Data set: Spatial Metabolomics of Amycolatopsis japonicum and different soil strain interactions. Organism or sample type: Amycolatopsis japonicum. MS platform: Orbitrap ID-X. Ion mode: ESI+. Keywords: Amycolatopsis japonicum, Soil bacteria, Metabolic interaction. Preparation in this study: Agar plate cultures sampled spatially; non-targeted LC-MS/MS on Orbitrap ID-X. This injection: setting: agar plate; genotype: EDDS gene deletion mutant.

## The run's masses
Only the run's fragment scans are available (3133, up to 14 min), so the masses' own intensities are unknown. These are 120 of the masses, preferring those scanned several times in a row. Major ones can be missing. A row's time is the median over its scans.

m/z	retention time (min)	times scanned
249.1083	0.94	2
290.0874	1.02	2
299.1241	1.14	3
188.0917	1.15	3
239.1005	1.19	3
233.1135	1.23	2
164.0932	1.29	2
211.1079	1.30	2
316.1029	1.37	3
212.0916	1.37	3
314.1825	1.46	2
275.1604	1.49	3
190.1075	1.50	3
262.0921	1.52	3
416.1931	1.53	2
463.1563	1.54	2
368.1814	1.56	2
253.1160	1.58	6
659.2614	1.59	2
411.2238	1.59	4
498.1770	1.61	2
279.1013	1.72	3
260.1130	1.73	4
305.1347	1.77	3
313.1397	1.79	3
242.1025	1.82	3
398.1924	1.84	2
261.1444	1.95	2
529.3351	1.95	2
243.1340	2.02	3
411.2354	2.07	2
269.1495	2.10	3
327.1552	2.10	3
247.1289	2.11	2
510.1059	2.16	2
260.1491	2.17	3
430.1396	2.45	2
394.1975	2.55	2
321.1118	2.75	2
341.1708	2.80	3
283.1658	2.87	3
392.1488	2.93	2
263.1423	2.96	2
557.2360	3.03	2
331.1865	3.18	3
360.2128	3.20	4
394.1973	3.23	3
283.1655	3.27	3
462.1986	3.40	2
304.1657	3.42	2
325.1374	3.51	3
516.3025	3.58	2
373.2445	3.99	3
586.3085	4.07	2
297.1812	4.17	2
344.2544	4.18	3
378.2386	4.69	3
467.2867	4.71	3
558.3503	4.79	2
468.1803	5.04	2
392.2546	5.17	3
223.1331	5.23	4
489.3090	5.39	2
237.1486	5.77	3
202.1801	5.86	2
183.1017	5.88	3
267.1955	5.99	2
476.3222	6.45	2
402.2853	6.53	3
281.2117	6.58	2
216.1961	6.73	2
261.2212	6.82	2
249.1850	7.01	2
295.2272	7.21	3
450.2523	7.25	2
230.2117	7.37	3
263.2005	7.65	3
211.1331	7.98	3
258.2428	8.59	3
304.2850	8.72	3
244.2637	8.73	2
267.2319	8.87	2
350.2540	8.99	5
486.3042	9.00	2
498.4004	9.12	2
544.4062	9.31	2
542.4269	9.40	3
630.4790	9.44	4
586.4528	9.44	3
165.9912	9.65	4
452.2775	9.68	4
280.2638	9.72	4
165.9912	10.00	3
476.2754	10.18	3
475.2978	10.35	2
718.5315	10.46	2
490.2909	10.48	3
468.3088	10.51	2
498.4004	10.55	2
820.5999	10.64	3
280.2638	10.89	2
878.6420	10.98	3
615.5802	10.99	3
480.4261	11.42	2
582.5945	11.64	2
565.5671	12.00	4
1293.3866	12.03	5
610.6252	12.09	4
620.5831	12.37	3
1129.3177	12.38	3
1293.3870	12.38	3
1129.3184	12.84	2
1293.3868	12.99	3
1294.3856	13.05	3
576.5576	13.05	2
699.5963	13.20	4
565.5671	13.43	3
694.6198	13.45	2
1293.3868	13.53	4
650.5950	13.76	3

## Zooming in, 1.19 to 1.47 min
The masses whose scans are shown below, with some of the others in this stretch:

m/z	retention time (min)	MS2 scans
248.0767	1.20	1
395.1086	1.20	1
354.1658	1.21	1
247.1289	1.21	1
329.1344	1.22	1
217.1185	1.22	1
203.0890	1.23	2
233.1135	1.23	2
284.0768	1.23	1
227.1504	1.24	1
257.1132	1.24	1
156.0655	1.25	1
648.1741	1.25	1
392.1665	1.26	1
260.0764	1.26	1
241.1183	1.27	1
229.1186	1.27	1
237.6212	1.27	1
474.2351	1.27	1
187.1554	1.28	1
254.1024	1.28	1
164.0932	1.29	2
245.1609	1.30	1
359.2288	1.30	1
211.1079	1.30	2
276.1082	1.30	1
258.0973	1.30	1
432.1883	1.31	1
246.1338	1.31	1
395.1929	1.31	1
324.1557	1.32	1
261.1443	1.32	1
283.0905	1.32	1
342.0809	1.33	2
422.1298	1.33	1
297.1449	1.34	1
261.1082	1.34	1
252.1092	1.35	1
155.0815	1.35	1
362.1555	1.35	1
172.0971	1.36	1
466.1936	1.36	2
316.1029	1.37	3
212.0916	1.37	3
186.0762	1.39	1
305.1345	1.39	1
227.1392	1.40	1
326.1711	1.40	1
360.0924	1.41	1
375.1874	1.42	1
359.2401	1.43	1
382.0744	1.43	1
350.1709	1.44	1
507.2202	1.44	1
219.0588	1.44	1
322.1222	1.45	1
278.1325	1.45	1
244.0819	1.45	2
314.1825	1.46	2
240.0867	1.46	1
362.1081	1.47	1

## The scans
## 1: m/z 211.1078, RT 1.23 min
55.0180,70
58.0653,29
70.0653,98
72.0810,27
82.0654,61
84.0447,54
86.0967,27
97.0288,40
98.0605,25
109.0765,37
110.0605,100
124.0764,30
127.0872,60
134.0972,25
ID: Composition C10H15N2O3+; not identified further. Another ion of the same compound would help confirm this.

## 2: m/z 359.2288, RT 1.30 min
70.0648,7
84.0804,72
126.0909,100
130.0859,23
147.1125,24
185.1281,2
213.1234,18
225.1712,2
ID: Ion C16H31N4O5+, likely [M+H]+ of C16H30N4O5; structure open.
Candidates for C16H30N4O5 [M+H]+, with the chance of each:
- CC(=O)NCCCCC(NC(C)=O)C(=O)NCCCCC(N)C(=O)O (in silico): 0.15
- CC(=O)NCCCCC(NC(C)=O)C(=O)NC(CCCCN)C(=O)O (in silico): 0.07
- none of these: 0.78

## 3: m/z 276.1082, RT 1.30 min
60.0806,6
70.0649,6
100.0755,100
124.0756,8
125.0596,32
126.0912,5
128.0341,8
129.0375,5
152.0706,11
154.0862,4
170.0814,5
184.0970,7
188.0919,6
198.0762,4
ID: Ion C11H18NO7+, likely [M+H]+ of C11H17NO7; structure open.

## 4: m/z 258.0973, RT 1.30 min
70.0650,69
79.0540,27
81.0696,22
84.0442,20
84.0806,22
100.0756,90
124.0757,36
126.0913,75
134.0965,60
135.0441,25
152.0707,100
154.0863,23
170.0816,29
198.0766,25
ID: Composition C11H16NO6+; not identified further.

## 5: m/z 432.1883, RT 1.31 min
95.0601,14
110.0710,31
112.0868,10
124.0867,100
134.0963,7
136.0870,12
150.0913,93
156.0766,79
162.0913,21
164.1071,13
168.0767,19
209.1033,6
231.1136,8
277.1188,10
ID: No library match. Tentative formulas, best first: C20H26N5O6+, score 0.70. The first would be C20H25N5O6 as [M+H]+. Low-mass fragments fit 168.0767 C7H10N3O2+, 156.0766 C6H10N3O2+, 150.0913 C9H12NO+, 124.0867 C6H10N3+, 110.0710 C5H8N3+.

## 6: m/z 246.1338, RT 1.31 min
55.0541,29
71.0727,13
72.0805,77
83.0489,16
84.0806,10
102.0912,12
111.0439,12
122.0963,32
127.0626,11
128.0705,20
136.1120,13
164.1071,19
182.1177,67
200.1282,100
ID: Ion C11H20NO5+, likely [M+H]+ of C11H19NO5; structure open.

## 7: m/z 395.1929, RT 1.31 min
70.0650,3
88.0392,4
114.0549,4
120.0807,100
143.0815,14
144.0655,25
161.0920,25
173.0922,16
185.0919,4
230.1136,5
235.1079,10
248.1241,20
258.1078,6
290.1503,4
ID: Ion C18H27N4O6+, likely [M+H]+ of C18H26N4O6; structure open.

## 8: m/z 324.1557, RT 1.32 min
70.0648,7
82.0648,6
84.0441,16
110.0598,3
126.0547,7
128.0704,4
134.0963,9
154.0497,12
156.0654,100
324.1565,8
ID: Ion formula probably C15H22N3O5+.

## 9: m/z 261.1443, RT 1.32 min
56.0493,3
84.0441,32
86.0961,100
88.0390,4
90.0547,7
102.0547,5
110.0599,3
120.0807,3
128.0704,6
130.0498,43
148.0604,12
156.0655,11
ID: Tentatively Leu-Glu, CC(C)CC(N)C(=O)NC(CCC(=O)O)C(=O)O or a related isomer (C11H20N2O5, [M+H]+).

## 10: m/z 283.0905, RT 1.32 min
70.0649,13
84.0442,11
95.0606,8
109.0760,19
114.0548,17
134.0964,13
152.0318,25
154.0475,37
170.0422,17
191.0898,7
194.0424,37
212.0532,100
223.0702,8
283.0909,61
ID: Ion C10H16N2NaO6+, likely [M+Na]+ of C10H16N2O6; structure open. Another ion of the same compound would help confirm this.

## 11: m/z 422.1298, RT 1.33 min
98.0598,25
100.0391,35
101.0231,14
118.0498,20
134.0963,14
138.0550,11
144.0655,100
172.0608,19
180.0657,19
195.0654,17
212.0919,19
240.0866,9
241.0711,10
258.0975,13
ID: Composition C16H24NO12+; not identified further.

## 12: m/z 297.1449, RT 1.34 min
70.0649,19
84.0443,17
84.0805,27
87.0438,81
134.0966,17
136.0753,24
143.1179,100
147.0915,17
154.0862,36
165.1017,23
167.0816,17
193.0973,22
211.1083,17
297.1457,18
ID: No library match. Tentative formulas, best first: C14H21N2O5+, score 0.62. The first would be C14H20N2O5 as [M+H]+. Mass differences fit C5H8O4 to 165.1017. Low-mass fragments fit 154.0862 C8H12NO2+, 143.1179 C7H15N2O+, 136.0753 C8H10NO+, 87.0438 C4H7O2+, 84.0805 C5H10N+.

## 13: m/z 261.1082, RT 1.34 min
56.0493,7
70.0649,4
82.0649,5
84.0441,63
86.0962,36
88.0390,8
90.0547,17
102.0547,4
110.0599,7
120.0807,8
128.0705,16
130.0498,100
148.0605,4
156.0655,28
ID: Elutes with scan 10, and the two masses fit one molecule, C10H16N2O6, as [M+Na]+ there and [M+H]+ here. The ion is then C10H17N2O6+.
Candidates for C10H16N2O6 [M+H]+, with the chance of each:
- CC(=O)NC(CCC(=O)NC(C)C(=O)O)C(=O)O (in silico): 0.18
- none of these: 0.82

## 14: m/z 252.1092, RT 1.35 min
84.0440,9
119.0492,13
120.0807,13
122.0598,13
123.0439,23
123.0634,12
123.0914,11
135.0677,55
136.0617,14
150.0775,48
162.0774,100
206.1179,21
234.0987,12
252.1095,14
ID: Ion formula probably C10H14N5O3+.

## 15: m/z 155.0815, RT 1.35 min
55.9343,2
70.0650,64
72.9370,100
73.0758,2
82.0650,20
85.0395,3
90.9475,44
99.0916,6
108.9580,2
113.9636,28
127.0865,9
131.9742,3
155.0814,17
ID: Ion formula probably C7H11N2O2+. Some main peaks are unassigned, so the spectrum may be mixed.

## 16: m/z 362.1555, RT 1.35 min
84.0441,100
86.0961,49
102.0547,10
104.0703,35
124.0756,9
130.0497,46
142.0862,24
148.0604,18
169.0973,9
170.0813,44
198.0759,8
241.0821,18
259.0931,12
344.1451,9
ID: Ion C14H24N3O8+, likely [M+H]+ of C14H23N3O8; structure open.

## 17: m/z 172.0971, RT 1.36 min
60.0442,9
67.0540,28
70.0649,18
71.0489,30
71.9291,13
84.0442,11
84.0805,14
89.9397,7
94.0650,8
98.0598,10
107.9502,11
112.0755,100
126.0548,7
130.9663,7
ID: Composition C8H14NO3+; not identified further.

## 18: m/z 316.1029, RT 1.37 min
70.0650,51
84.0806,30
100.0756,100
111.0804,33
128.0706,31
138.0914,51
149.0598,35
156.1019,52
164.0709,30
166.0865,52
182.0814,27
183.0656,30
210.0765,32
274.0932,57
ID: Composition C13H18NO8+; not identified further.

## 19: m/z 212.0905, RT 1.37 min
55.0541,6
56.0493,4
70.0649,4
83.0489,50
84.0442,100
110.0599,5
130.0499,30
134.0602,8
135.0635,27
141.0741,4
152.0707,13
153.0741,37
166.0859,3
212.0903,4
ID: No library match. No formula scored well. Low-mass fragments fit 152.0707 C8H10NO2+, 130.0499 C5H8NO3+, 84.0442 C4H6NO+, 83.0489 C5H7O+, 55.0541 C4H7+.

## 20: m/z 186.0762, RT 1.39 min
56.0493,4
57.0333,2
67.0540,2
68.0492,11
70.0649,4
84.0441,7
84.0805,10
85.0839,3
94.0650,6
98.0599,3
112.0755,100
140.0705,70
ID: Composition C8H12NO4+; not identified further.

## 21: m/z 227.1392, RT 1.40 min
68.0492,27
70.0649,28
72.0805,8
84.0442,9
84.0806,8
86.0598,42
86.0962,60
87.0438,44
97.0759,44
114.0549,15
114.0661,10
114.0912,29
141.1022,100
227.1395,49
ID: Ion C11H19N2O3+, likely [M+H]+ of C11H18N2O3; structure open.
Candidates for C11H18N2O3 [M+H]+, with the chance of each:
- cyclo(L-Leu-L-4-Hyp), CC(C)CC1NC(=O)C2CC(O)CN2C1=O: 0.07
- CC(C)CC1NC(=O)C2C(O)CCN2C1=O: 0.04
- none of these: 0.89

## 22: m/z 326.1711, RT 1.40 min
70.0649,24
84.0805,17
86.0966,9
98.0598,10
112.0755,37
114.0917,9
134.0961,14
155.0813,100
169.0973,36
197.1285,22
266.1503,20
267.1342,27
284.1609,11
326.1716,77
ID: Ion C15H24N3O5+, likely [M+H]+ of C15H23N3O5; structure open.

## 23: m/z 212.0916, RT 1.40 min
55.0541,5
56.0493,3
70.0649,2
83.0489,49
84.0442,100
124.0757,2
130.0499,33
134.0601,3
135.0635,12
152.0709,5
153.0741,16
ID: Composition C10H14NO4+; not identified further.

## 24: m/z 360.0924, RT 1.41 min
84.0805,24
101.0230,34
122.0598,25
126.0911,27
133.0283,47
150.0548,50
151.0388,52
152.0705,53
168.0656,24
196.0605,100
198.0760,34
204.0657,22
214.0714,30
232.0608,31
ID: Ion formula probably C14H18NO10+. Another ion of the same compound would help confirm this.

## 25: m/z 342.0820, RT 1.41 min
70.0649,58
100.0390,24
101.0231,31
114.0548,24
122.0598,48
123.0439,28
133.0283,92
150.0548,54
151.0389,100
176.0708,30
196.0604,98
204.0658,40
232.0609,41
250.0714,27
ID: Ion formula probably C14H16NO9+.

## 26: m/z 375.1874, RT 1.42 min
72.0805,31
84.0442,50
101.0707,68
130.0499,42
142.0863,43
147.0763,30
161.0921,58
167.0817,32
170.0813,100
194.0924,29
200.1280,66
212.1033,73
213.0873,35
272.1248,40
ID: Ion C15H27N4O7+, likely [M+H]+ of C15H26N4O7; structure open.

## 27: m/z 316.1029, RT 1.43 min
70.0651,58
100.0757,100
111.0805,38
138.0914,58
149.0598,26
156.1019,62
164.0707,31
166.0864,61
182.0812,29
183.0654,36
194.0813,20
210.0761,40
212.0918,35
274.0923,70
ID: Composition C13H18NO8+; not identified further.

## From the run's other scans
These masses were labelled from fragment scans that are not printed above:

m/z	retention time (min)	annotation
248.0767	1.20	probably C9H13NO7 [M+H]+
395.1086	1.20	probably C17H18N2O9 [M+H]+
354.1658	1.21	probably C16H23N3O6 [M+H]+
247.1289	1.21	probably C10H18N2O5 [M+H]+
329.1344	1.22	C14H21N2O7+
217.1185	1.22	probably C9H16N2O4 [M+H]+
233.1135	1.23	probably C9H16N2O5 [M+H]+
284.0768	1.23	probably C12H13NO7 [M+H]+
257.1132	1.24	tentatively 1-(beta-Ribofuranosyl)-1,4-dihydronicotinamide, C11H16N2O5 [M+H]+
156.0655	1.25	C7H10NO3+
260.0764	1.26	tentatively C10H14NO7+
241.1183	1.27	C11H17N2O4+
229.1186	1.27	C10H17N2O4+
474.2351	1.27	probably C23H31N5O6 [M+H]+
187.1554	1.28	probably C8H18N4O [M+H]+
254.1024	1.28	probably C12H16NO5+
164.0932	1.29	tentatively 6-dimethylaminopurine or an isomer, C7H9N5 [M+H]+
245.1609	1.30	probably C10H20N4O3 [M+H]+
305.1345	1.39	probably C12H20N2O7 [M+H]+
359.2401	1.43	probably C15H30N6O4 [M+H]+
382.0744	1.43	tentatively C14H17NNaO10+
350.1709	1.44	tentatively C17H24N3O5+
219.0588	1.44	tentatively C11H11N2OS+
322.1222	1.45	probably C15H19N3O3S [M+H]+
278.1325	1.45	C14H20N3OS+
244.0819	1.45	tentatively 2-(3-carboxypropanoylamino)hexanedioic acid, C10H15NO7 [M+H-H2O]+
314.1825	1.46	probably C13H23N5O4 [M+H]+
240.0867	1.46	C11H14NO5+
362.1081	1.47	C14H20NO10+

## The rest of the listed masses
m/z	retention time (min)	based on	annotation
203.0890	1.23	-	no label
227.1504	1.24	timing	probably [M+H-H2O]+ of the molecule that gives 245.1609 (C10H20N4O3)
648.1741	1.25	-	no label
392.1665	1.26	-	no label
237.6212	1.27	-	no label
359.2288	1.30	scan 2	probably C16H30N4O5 [M+H]+
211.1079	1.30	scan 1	probably C10H15N2O3+
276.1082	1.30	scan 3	probably C11H17NO7 [M+H]+
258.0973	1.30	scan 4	C11H16NO6+
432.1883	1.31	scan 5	no label
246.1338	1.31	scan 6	probably C11H19NO5 [M+H]+
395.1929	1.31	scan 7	probably C18H26N4O6 [M+H]+
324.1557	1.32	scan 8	tentatively C15H22N3O5+
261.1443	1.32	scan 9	tentatively Leu-Glu or an isomer, C11H20N2O5 [M+H]+
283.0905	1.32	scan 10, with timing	probably [M+Na]+ of the molecule that gives 261.1082 (C10H16N2O6)
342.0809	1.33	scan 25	tentatively C14H16NO9+
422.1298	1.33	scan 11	C16H24NO12+
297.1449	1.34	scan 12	no label
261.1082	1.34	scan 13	probably C10H16N2O6 [M+H]+
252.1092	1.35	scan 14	tentatively C10H14N5O3+
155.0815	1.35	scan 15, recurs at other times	tentatively C7H11N2O2+ (the spectrum may be mixed) (perhaps background, or a peak's tail)
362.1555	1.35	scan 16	probably C14H23N3O8 [M+H]+
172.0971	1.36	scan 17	C8H14NO3+
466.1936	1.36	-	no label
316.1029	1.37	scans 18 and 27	C13H18NO8+
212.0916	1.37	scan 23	C10H14NO4+
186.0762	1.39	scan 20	C8H12NO4+
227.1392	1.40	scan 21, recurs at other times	probably C11H18N2O3 [M+H]+ (perhaps background, or a peak's tail)
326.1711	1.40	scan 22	probably C15H23N3O5 [M+H]+
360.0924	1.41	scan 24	tentatively C14H18NO10+
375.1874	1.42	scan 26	probably C15H26N4O7 [M+H]+
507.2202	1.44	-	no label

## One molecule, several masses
- At 1.30 min, 2 masses probably come from one molecule, C10H20N4O3: 245.1609 [M+H]+ and 227.1504 [M+H-H2O]+.
- At 1.34 min, 2 masses probably come from one molecule, C10H16N2O6: 261.1082 [M+H]+ and 283.0905 [M+Na]+.